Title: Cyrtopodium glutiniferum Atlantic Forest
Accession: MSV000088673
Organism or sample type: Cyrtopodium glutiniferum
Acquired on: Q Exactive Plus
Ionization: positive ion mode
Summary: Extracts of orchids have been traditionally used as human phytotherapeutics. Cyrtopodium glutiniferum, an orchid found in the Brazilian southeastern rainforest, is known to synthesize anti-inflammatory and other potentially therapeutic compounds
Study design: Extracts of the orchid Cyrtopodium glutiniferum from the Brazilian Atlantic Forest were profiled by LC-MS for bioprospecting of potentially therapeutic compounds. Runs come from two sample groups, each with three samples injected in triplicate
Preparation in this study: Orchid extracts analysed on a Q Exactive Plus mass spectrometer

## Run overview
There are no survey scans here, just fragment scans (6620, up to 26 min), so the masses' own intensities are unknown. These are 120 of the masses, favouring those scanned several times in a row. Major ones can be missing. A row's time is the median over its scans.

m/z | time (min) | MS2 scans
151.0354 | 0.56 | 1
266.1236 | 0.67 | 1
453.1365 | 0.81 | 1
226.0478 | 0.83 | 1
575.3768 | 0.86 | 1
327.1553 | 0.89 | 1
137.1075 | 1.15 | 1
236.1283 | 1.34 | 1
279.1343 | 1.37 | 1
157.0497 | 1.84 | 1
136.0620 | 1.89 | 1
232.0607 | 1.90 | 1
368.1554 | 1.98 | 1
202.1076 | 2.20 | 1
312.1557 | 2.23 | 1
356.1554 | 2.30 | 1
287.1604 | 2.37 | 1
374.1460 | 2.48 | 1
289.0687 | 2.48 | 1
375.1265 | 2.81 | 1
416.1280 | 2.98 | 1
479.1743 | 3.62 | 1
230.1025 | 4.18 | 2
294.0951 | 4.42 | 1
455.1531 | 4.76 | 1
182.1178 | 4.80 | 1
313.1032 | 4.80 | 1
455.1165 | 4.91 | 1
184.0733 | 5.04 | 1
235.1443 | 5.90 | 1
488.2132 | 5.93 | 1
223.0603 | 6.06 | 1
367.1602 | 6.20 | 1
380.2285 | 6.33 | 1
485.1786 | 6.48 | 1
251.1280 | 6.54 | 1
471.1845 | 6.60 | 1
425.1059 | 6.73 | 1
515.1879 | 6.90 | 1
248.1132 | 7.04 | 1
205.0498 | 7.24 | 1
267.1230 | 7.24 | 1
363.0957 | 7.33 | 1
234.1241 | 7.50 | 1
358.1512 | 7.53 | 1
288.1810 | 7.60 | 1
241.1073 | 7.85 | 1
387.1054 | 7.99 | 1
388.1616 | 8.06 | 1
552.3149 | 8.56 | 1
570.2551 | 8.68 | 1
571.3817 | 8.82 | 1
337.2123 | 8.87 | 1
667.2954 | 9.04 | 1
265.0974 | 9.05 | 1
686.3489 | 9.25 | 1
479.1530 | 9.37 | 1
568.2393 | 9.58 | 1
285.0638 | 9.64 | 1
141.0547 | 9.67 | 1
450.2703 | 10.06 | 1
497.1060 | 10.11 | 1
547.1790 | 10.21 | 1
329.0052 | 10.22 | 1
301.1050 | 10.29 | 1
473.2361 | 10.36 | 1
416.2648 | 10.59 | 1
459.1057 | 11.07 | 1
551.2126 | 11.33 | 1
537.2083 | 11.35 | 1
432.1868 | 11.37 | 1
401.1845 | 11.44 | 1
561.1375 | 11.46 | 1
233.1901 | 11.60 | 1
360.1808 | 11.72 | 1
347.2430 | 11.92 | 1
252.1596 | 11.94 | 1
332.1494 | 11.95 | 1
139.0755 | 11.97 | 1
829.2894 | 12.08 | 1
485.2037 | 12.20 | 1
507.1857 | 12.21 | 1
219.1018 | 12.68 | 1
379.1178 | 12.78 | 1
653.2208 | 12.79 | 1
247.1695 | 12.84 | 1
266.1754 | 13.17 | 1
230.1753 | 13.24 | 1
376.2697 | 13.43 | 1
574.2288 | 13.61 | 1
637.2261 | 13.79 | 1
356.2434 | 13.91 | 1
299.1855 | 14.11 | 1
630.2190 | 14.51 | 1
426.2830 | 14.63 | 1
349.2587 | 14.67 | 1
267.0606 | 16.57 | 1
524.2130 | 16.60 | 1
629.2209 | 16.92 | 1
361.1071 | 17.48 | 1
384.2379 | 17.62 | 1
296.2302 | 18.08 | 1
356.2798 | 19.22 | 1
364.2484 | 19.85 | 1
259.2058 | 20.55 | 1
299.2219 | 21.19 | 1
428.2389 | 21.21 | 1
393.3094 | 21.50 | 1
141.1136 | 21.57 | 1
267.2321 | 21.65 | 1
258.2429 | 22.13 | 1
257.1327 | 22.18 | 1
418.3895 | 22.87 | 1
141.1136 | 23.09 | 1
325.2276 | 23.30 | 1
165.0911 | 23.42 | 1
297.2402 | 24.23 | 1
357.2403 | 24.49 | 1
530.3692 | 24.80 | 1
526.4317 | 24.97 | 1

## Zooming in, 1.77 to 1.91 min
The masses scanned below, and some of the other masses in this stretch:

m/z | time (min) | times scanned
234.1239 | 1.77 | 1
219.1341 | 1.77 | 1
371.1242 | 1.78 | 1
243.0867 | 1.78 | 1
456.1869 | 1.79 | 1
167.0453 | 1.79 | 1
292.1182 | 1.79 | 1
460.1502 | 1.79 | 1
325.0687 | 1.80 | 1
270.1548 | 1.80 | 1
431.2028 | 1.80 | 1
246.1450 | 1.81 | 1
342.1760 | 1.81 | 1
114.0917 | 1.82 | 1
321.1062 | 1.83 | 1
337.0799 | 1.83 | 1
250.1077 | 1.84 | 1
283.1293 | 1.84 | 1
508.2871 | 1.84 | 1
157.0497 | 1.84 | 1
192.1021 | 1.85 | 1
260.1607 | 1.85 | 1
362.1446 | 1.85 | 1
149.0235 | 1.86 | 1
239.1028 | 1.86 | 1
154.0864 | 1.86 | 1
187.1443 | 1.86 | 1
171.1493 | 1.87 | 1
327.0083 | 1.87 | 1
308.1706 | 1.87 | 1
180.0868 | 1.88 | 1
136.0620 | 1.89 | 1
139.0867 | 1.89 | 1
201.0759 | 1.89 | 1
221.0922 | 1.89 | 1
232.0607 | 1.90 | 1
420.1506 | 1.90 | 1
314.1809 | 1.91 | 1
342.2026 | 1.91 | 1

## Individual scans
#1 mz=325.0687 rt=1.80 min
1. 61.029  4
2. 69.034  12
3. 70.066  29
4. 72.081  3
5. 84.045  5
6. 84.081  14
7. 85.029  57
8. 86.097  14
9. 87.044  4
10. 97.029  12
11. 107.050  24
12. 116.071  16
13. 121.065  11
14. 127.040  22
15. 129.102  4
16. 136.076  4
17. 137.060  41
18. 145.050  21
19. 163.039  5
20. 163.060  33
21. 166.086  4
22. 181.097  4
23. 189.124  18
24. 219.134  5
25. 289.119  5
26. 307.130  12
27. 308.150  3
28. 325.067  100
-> Small ions: 163.060 C6H11O5+, 145.050 C6H9O4+, 136.076 C8H10NO+, 129.102 C6H13N2O+, 127.040 C6H7O3+, 121.065 C8H9O+, 116.071 C5H10NO2+, 107.050 C7H7O+, 97.029 C5H5O2+, 87.044 C4H7O2+, 86.097 C5H12N+, 85.029 C4H5O2+, 84.081 C5H10N+, 84.045 C4H6NO+, 72.081 C4H10N+, 70.066 C4H8N+, 69.034 C4H5O+. Possible markers: 163.060 (hexose oxonium), 86.097 (leucine or isoleucine immonium), 84.081 (lysine or pipecolate immonium). No confident formula. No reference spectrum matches.

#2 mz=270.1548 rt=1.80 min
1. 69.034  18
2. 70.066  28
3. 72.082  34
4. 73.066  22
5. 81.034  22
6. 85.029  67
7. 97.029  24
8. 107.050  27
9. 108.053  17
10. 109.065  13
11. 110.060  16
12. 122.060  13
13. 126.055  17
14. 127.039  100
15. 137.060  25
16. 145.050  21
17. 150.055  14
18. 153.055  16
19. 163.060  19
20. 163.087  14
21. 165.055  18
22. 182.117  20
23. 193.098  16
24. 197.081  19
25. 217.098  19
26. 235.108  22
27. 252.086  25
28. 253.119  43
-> Best ion formula, uncertain: C10H24NO7+. Another ion of the same compound would help confirm this.
Peak assignments:
  153.055 C8H9O3+
  145.050 C6H9O4+
  137.060 C8H9O2+
  127.039 C6H7O3+
  109.065 C7H9O+
  107.050 C7H7O+
  97.029 C5H5O2+
  85.029 C4H5O2+
  81.034 C5H5O+
  73.066 C4H9O+
  69.034 C4H5O+

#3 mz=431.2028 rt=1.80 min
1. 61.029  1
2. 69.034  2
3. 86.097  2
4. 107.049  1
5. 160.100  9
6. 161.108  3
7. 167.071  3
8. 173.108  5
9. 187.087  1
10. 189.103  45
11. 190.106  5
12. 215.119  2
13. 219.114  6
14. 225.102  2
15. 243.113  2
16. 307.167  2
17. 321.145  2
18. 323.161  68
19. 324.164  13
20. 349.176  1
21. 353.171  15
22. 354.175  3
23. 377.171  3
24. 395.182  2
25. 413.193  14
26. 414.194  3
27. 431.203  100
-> Best ion formula, uncertain: C19H31N2O9+.
Peak assignments:
  431.203 C19H31N2O9+ precursor
  413.193 C19H29N2O8+ (loss of H2O)
  377.171 C19H25N2O6+ (loss of 3 H2O)
  353.171 C17H25N2O6+ (loss of C2H6O3)
  323.161 C16H23N2O5+
  219.114 C12H15N2O2+
  189.103 C11H13N2O+
  173.108 C11H13N2+
  167.071 C9H11O3+
  161.108 C10H13N2+
  160.100 C10H12N2+•

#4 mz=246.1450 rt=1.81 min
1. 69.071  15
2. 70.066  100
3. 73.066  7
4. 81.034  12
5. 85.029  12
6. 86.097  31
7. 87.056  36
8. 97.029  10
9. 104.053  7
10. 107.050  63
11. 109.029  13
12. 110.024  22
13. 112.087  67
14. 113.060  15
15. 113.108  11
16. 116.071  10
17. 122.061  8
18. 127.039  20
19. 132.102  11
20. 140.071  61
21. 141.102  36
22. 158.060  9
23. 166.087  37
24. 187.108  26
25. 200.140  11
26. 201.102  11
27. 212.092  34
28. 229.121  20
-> Ion C10H20N3O4+, likely [M+H]+ of C10H19N3O4; structure open. Likely class: Carboxylic acids and derivatives.
Chance of each structure for C10H19N3O4 [M+H]+:
  0.07 Asparaginyl-Isoleucine, CCC(C)C(NC(=O)C(N)CC(N)=O)C(=O)O
  0.06 Asn-Leu, CC(C)CC(NC(=O)C(N)CC(N)=O)C(=O)O
  0.87 not listed
Peak assignments:
  200.140 C9H18N3O2+ (loss of CH2O2)
  187.108 C8H15N2O3+ (loss of C2H5NO)
  166.087 C9H12NO2+
  141.102 C7H13N2O+
  140.071 C7H10NO2+
  132.102 C6H14NO2+
  127.039 C6H7O3+
  122.061 C7H8NO+
  116.071 C5H10NO2+
  113.108 C6H13N2+
  113.060 C6H9O2+
  112.087 C5H10N3+
  110.024 C5H4NO2+
  109.029 C6H5O2+
  107.050 C7H7O+
  97.029 C5H5O2+
  87.056 C3H7N2O+
  86.097 C5H12N+
  85.029 C4H5O2+
  81.034 C5H5O+
  73.066 C4H9O+
  70.066 C4H8N+
  69.071 C5H9+

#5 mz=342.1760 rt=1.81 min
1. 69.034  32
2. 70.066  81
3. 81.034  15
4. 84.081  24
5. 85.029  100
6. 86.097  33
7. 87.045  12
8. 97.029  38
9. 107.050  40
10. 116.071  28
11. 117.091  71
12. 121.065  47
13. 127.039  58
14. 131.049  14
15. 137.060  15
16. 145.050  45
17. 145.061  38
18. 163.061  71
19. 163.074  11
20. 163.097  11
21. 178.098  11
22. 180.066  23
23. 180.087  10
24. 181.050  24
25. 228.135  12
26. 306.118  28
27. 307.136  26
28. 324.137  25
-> Best ion formula, uncertain: C13H28NO9+. The call may need more than this one scan.
Peak assignments:
  181.050 C9H9O4+
  180.087 C6H14NO5+
  180.066 C9H10NO3+
  163.097 C7H15O4+
  163.061 C6H11O5+
  145.050 C6H9O4+
  137.060 C8H9O2+
  131.049 C9H7O+
  127.039 C6H7O3+
  121.065 C8H9O+
  117.091 C6H13O2+
  107.050 C7H7O+
  97.029 C5H5O2+
  87.045 C4H7O2+
  85.029 C4H5O2+
  81.034 C5H5O+
  69.034 C4H5O+

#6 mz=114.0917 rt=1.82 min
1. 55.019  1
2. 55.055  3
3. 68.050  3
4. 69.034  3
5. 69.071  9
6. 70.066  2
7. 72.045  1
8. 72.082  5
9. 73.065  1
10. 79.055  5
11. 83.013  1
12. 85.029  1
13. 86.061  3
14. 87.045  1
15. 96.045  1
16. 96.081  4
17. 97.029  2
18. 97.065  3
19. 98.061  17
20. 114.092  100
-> Composition C6H12NO+; not identified further.
Chance of each structure:
  0.19 Caprolactam, OC1=NCCCCC1 as [M+H]+
  0.13 Aminocaproic acid, NCCCCCC(=O)O as [M+H-H2O]+
  0.07 Leucine, CC(C)CC(N)C(=O)O as [M+H-H2O]+
  0.61 not listed
Peak assignments:
  114.092 C6H12NO+ precursor
  98.061 C5H8NO+ (loss of CH4)
  97.065 C6H9O+ (loss of NH3)
  96.081 C6H10N+ (loss of H2O)
  86.061 C4H8NO+ (loss of C2H4)
  79.055 C6H7+ (loss of H2O + NH3)
  73.065 C4H9O+ (loss of C2H3N)
  72.082 C4H10N+ (loss of C2H2O)
  70.066 C4H8N+ (loss of C2H4O)
  69.071 C5H9+ (loss of CH3NO)
  69.034 C4H5O+ (loss of C2H7N)
  68.050 C4H6N+ (loss of C2H6O)
  55.055 C4H7+ (loss of C2H5NO)
  55.019 C3H3O+ (loss of C3H9N)

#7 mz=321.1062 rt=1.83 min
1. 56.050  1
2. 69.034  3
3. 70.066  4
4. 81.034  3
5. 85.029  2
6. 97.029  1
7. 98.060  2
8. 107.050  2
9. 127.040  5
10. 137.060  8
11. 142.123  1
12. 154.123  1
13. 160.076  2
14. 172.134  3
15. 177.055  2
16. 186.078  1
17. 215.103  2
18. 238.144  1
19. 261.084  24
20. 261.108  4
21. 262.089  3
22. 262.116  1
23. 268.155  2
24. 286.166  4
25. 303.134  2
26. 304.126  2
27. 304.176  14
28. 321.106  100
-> Small ions: 160.076 C10H10NO+, 127.040 C6H7O3+, 107.050 C7H7O+, 98.060 C5H8NO+, 85.029 C4H5O2+, 81.034 C5H5O+, 70.066 C4H8N+, 69.034 C4H5O+. Possible markers: 70.066 (proline immonium). No confident formula. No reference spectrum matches.

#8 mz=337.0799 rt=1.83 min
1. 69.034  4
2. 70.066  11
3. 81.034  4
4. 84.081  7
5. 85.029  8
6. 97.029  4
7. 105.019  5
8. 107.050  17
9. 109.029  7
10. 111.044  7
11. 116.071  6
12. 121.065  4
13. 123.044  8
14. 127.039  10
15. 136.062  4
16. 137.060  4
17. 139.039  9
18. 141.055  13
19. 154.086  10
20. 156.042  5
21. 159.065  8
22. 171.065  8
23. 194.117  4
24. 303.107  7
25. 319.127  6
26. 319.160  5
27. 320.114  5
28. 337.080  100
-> Small ions: 141.055 C7H9O3+, 136.062 C5H6N5+, 127.039 C6H7O3+, 123.044 C7H7O2+, 121.065 C8H9O+, 116.071 C5H10NO2+, 111.044 C6H7O2+, 109.029 C6H5O2+, 107.050 C7H7O+, 105.019 C3H5O4+, 97.029 C5H5O2+, 85.029 C4H5O2+, 84.081 C5H10N+, 81.034 C5H5O+, 70.066 C4H8N+, 69.034 C4H5O+. Possible markers: 136.062 (protonated adenine), 84.081 (lysine or pipecolate immonium), 70.066 (proline immonium). No confident formula. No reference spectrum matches.

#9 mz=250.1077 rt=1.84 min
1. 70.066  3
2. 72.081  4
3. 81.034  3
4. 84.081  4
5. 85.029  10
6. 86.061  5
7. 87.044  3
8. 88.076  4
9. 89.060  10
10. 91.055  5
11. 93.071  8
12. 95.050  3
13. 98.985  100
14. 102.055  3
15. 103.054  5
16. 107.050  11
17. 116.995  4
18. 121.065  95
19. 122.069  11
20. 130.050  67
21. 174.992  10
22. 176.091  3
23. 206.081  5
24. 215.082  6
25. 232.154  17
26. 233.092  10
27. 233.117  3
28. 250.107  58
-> Best ion formula, uncertain: C13H16NO4+. Another ion of the same compound would help confirm this.
Peak assignments:
  250.107 C13H16NO4+ precursor
  206.081 C11H12NO3+ (loss of C2H4O)
  130.050 C5H8NO3+
  121.065 C8H9O+
  107.050 C7H7O+
  103.054 C8H7+
  93.071 C7H9+
  91.055 C7H7+
  89.060 C4H9O2+
  86.061 C4H8NO+
  85.029 C4H5O2+
  72.081 C4H10N+

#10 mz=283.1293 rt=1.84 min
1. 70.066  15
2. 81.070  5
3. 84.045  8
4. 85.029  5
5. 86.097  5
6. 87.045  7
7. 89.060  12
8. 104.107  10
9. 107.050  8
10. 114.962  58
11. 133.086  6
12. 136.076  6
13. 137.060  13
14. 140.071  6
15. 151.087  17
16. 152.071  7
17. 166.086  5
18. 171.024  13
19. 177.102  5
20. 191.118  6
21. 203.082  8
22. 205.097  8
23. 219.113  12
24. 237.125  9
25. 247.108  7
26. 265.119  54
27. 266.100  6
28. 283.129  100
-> Best ion formula, uncertain: C13H19N2O5+.
Peak assignments:
  283.129 C13H19N2O5+ precursor
  265.119 C13H17N2O4+ (loss of H2O)
  247.108 C13H15N2O3+ (loss of 2 H2O)
  237.125 C12H17N2O3+ (loss of CH2O2)
  219.113 C12H15N2O2+ (loss of CH2O2 + H2O)
  205.097 C11H13N2O2+ (loss of C2H6O3)
  203.082 C11H11N2O2+
  191.118 C11H15N2O+ (loss of C2H4O4)
  177.102 C10H13N2O+
  166.086 C9H12NO2+
  152.071 C8H10NO2+
  151.087 C8H11N2O+
  140.071 C7H10NO2+
  137.060 C8H9O2+
  136.076 C8H10NO+
  133.086 C6H13O3+
  107.050 C7H7O+
  104.107 C5H14NO+
  89.060 C4H9O2+
  87.045 C4H7O2+
  86.097 C5H12N+
  85.029 C4H5O2+
  84.045 C4H6NO+
  81.070 C6H9+
  70.066 C4H8N+

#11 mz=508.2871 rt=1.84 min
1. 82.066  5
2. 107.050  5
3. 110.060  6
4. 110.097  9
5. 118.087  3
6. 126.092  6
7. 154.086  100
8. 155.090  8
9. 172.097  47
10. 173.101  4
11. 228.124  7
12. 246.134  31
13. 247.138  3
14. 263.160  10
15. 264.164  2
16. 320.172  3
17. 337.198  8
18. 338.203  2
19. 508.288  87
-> Small ions: 172.097 C8H14NO3+, 154.086 C8H12NO2+, 126.092 C7H12NO+, 110.097 C7H12N+, 110.060 C6H8NO+, 107.050 C7H7O+. Candidate ion formulas, none certain: C22H42N3O10+ 0.32. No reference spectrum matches.

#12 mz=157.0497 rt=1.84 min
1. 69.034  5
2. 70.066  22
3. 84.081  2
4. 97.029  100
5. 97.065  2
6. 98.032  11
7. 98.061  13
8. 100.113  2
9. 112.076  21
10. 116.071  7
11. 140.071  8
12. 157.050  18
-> Mass differences fit C2H4O2 to 97.029. Small ions: 97.029 C5H5O2+. No confident formula. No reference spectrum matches.

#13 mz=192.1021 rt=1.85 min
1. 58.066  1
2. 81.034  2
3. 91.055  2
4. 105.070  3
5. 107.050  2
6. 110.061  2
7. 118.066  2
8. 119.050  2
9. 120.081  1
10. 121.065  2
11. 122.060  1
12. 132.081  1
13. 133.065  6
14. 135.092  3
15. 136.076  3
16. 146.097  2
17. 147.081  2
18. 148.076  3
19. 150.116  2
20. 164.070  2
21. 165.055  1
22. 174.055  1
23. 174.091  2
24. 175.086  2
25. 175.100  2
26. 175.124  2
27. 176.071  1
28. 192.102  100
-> Composition C11H14NO2+; not identified further.
Peak assignments:
  192.102 C11H14NO2+ precursor
  176.071 C10H10NO2+ (loss of CH4)
  175.100 C11H13NO+•
  174.091 C11H12NO+ (loss of H2O)
  164.070 C9H10NO2+ (loss of C2H4)
  148.076 C9H10NO+ (loss of C2H4O)
  147.081 C10H11O+ (loss of CH3NO)
  146.097 C10H12N+ (loss of CH2O2)
  136.076 C8H10NO+ (loss of C3H4O)
  133.065 C9H9O+ (loss of C2H5NO)
  132.081 C9H10N+ (loss of C2H4O2)
  122.060 C7H8NO+ (loss of C4H6O)
  121.065 C8H9O+ (loss of C3H5NO)
  120.081 C8H10N+ (loss of C3H4O2)
  119.050 C8H7O+ (loss of C3H7NO)
  118.066 C8H8N+ (loss of C3H6O2)
  110.061 C6H8NO+ (loss of C5H6O)
  107.050 C7H7O+ (loss of C4H7NO)
  105.070 C8H9+ (loss of C3H5NO2)
  91.055 C7H7+
  81.034 C5H5O+
  58.066 C3H8N+

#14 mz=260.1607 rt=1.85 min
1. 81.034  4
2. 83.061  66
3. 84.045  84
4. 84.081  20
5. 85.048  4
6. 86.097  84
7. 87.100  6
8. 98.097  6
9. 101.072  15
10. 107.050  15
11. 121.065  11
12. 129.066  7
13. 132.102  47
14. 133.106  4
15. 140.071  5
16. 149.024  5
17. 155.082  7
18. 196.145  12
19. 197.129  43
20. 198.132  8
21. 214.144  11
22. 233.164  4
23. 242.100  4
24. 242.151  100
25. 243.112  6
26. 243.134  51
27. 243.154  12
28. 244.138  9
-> Ion C11H22N3O4+, likely [M+H]+ of C11H21N3O4; structure open. Likely class: Carboxylic acids and derivatives.
Chance of each structure for C11H21N3O4 [M+H]+:
  0.10 Gln-Ile, CCC(C)C(NC(=O)C(N)CCC(N)=O)C(=O)O
  0.06 Gln-Leu, CC(C)CC(NC(=O)C(N)CCC(N)=O)C(=O)O
  0.84 not listed
Peak assignments:
  243.134 C11H19N2O4+ (loss of NH3)
  242.151 C11H20N3O3+ (loss of H2O)
  197.129 C10H17N2O2+ (loss of CH5NO2)
  196.145 C10H18N3O+ (loss of CH2O2 + H2O)
  155.082 C7H11N2O2+
  140.071 C7H10NO2+
  132.102 C6H14NO2+
  129.066 C5H9N2O2+
  121.065 C8H9O+
  107.050 C7H7O+
  101.072 C4H9N2O+
  98.097 C6H12N+
  86.097 C5H12N+
  84.081 C5H10N+
  84.045 C4H6NO+
  83.061 C4H7N2+
  81.034 C5H5O+

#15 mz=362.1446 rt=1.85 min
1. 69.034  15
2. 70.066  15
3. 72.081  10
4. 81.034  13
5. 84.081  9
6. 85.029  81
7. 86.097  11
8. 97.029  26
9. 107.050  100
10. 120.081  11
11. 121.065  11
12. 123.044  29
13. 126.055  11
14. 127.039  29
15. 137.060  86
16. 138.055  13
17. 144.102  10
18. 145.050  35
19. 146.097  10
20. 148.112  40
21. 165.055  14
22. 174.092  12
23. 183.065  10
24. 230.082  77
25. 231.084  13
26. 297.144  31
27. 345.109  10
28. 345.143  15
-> Composition C15H24NO9+; not identified further.
Peak assignments:
  345.143 C15H23NO8+•
  230.082 C13H12NO3+
  183.065 C9H11O4+
  174.092 C11H12NO+
  165.055 C9H9O3+
  145.050 C6H9O4+
  137.060 C8H9O2+
  127.039 C6H7O3+
  123.044 C7H7O2+
  121.065 C8H9O+
  107.050 C7H7O+
  97.029 C5H5O2+
  85.029 C4H5O2+
  81.034 C5H5O+
  69.034 C4H5O+

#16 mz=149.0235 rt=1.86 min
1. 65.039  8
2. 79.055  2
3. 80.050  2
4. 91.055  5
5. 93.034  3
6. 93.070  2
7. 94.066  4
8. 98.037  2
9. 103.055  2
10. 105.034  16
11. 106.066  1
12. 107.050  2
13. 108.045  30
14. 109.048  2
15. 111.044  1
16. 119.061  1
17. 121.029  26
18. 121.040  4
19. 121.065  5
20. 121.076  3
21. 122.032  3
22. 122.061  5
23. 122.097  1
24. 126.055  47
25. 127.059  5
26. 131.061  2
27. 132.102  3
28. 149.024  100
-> Best ion formula, uncertain: C8H5O3+. May be an in-source fragment.

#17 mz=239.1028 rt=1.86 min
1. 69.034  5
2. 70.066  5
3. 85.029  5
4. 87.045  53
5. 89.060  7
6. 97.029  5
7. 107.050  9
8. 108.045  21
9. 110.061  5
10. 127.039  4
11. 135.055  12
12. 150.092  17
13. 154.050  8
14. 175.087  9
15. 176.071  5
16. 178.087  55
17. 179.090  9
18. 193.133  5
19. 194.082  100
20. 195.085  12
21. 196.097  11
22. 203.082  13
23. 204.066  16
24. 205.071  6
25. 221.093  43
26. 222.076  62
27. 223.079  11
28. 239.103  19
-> Composition C11H15N2O4+; not identified further.
Peak assignments:
  239.103 C11H15N2O4+ precursor
  222.076 C11H12NO4+ (loss of NH3)
  221.093 C11H13N2O3+ (loss of H2O)
  204.066 C11H10NO3+ (loss of H2O + NH3)
  203.082 C11H11N2O2+ (loss of 2 H2O)
  196.097 C10H14NO3+ (loss of HNCO)
  194.082 C10H12NO3+ (loss of CH3NO)
  178.087 C10H12NO2+ (loss of CH3NO2)
  176.071 C10H10NO2+ (loss of CH5NO2)
  175.087 C10H11N2O+ (loss of CH2O2 + H2O)
  154.050 C7H8NO3+ (loss of C4H7NO)
  150.092 C9H12NO+ (loss of C2H3NO3)
  135.055 C7H7N2O+
  127.039 C6H7O3+
  110.061 C6H8NO+
  108.045 C6H6NO+
  107.050 C7H7O+
  97.029 C5H5O2+
  89.060 C4H9O2+
  87.045 C4H7O2+
  85.029 C4H5O2+
  70.066 C4H8N+
  69.034 C4H5O+

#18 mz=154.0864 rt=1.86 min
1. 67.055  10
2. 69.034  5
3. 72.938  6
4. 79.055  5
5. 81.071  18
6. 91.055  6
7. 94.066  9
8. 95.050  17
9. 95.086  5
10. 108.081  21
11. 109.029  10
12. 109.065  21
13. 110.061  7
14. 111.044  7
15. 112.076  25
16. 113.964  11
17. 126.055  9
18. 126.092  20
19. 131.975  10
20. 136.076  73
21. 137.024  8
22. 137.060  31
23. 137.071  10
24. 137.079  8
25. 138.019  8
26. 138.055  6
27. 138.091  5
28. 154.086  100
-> Composition C8H12NO2+; not identified further.
Peak assignments:
  154.086 C8H12NO2+ precursor
  138.055 C7H8NO2+ (loss of CH4)
  137.060 C8H9O2+ (loss of NH3)
  136.076 C8H10NO+ (loss of H2O)
  126.092 C7H12NO+ (loss of CO)
  126.055 C6H8NO2+ (loss of C2H4)
  112.076 C6H10NO+ (loss of C2H2O)
  111.044 C6H7O2+ (loss of C2H5N)
  110.061 C6H8NO+ (loss of C2H4O)
  109.065 C7H9O+ (loss of CH3NO)
  109.029 C6H5O2+ (loss of C2H7N)
  108.081 C7H10N+ (loss of CH2O2)
  95.086 C7H11+ (loss of CHNO2)
  95.050 C6H7O+ (loss of C2H5NO)
  94.066 C6H8N+ (loss of C2H4O2)
  91.055 C7H7+ (loss of CH5NO2)
  81.071 C6H9+ (loss of C2H3NO2)
  79.055 C6H7+ (loss of C2H5NO2)
  69.034 C4H5O+ (loss of C4H7NO)
  67.055 C5H7+ (loss of C3H5NO2)

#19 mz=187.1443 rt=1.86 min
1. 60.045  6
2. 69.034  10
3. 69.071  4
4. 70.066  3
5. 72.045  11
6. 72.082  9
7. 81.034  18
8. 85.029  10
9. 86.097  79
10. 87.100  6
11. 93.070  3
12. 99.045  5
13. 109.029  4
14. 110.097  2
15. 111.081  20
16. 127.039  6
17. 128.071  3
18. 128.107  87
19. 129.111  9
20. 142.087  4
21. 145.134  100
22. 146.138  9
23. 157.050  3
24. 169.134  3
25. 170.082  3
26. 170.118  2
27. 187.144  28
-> Ion C9H19N2O2+, likely [M+H]+ of C9H18N2O2; structure open.
Peak assignments:
  187.144 C9H19N2O2+ precursor
  145.134 C7H17N2O+ (loss of C2H2O)
  142.087 C7H12NO2+ (loss of C2H7N)
  128.107 C7H14NO+ (loss of C2H5NO)
  111.081 C7H11O+ (loss of C2H8N2O)
  99.045 C5H7O2+ (loss of C4H12N2)
  86.097 C5H12N+
  85.029 C4H5O2+
  81.034 C5H5O+
  72.082 C4H10N+
  72.045 C3H6NO+
  69.034 C4H5O+
  60.045 C2H6NO+

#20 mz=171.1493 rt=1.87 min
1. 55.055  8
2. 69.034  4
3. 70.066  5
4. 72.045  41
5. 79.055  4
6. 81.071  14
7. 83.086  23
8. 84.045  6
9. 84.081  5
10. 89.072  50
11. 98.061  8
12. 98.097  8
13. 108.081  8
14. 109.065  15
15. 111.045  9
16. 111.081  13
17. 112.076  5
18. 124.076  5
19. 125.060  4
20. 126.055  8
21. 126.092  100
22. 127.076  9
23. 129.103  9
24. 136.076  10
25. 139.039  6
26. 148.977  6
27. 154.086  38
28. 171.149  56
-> Best ion formula, uncertain: C9H19N2O+.
Chance of each structure for C9H18N2O [M+H]+:
  0.10 3-Cyclohexyl-1,1-dimethylurea, CN(C)C(=O)NC1CCCCC1
  0.90 not listed
Peak assignments:
  171.149 C9H19N2O+ precursor
  129.103 C6H13N2O+ (loss of C3H6)
  126.092 C7H12NO+ (loss of C2H7N)
  112.076 C6H10NO+ (loss of C3H9N)
  111.081 C7H11O+ (loss of C2H8N2)
  108.081 C7H10N+
  98.097 C6H12N+ (loss of C3H7NO)
  98.061 C5H8NO+ (loss of C4H11N)
  89.072 C3H9N2O+ (loss of C6H10)
  84.081 C5H10N+ (loss of C4H9NO)
  84.045 C4H6NO+ (loss of C5H13N)
  83.086 C6H11+ (loss of C3H8N2O)
  81.071 C6H9+ (loss of C3H10N2O)
  72.045 C3H6NO+ (loss of C6H13N)
  70.066 C4H8N+
  69.034 C4H5O+
  55.055 C4H7+

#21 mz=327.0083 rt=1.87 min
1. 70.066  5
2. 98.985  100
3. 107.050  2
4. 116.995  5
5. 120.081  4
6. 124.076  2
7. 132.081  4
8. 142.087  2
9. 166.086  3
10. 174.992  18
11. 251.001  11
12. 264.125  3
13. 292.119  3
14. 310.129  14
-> Best ion formula, uncertain: C9H19Cl3O4P+. The call may need more than this one scan.

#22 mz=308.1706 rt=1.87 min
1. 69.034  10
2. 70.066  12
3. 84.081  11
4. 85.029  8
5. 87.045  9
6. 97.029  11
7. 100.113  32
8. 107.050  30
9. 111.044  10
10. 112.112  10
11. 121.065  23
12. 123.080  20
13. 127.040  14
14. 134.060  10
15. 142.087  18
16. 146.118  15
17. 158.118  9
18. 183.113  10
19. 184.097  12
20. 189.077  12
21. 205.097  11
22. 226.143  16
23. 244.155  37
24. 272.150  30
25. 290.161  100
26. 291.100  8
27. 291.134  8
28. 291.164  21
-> Ion C13H26NO7+, likely [M+H]+ of C13H25NO7; structure open.
Peak assignments:
  290.161 C13H24NO6+ (loss of H2O)
  272.150 C13H22NO5+ (loss of 2 H2O)
  244.155 C12H22NO4+ (loss of CH2O2 + H2O)
  189.077 C8H13O5+
  158.118 C8H16NO2+
  146.118 C7H16NO2+
  142.087 C7H12NO2+
  134.060 C8H8NO+
  127.040 C6H7O3+
  121.065 C8H9O+
  112.112 C7H14N+
  111.044 C6H7O2+
  107.050 C7H7O+
  100.113 C6H14N+
  97.029 C5H5O2+
  87.045 C4H7O2+
  85.029 C4H5O2+
  84.081 C5H10N+
  70.066 C4H8N+
  69.034 C4H5O+

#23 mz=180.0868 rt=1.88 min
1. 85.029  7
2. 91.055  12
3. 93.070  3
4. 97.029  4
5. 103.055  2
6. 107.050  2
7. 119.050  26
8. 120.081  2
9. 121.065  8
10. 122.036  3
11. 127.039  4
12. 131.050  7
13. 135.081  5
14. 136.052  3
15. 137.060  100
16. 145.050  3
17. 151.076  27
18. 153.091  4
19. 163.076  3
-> Composition C6H14NO5+; not identified further. A better scan would help confirm this. Much of the strong signal is not assigned to this ion.

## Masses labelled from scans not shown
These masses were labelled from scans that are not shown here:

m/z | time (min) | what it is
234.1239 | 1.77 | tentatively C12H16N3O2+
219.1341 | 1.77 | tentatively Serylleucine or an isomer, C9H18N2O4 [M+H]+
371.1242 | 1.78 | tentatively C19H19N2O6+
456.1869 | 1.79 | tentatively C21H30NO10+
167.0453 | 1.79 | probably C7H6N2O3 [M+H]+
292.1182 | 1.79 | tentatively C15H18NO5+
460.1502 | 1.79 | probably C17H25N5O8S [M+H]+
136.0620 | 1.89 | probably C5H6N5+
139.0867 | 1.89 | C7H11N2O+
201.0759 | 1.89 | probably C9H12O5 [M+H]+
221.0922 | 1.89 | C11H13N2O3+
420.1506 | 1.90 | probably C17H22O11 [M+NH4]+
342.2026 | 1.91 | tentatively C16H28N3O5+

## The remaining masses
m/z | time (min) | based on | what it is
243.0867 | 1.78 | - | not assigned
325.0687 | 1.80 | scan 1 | not assigned
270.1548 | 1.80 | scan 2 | tentatively C10H24NO7+
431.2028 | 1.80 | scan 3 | tentatively C19H31N2O9+
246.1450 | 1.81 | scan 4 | probably C10H19N3O4 [M+H]+
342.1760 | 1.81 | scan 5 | tentatively C13H28NO9+
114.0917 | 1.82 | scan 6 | C6H12NO+
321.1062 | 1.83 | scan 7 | not assigned
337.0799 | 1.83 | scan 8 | not assigned
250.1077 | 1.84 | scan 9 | tentatively C13H16NO4+
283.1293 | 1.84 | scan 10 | tentatively C13H19N2O5+
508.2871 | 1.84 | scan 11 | not assigned
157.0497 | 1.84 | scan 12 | not assigned
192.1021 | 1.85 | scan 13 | C11H14NO2+
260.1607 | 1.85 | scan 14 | probably C11H21N3O4 [M+H]+
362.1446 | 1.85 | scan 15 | C15H24NO9+
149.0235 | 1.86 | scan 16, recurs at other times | tentatively C8H5O3+ (perhaps background, or a peak's tail)
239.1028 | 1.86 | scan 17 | C11H15N2O4+
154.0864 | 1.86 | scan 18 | C8H12NO2+
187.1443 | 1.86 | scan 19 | probably C9H18N2O2 [M+H]+
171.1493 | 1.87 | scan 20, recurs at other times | tentatively C9H19N2O+ (perhaps background, or a peak's tail)
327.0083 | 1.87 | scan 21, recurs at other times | tentatively C9H19Cl3O4P+ (perhaps background, or a peak's tail)
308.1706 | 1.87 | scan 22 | probably C13H25NO7 [M+H]+
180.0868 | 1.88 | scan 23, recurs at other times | probably C6H14NO5+ (the spectrum may be mixed) (perhaps background, or a peak's tail)
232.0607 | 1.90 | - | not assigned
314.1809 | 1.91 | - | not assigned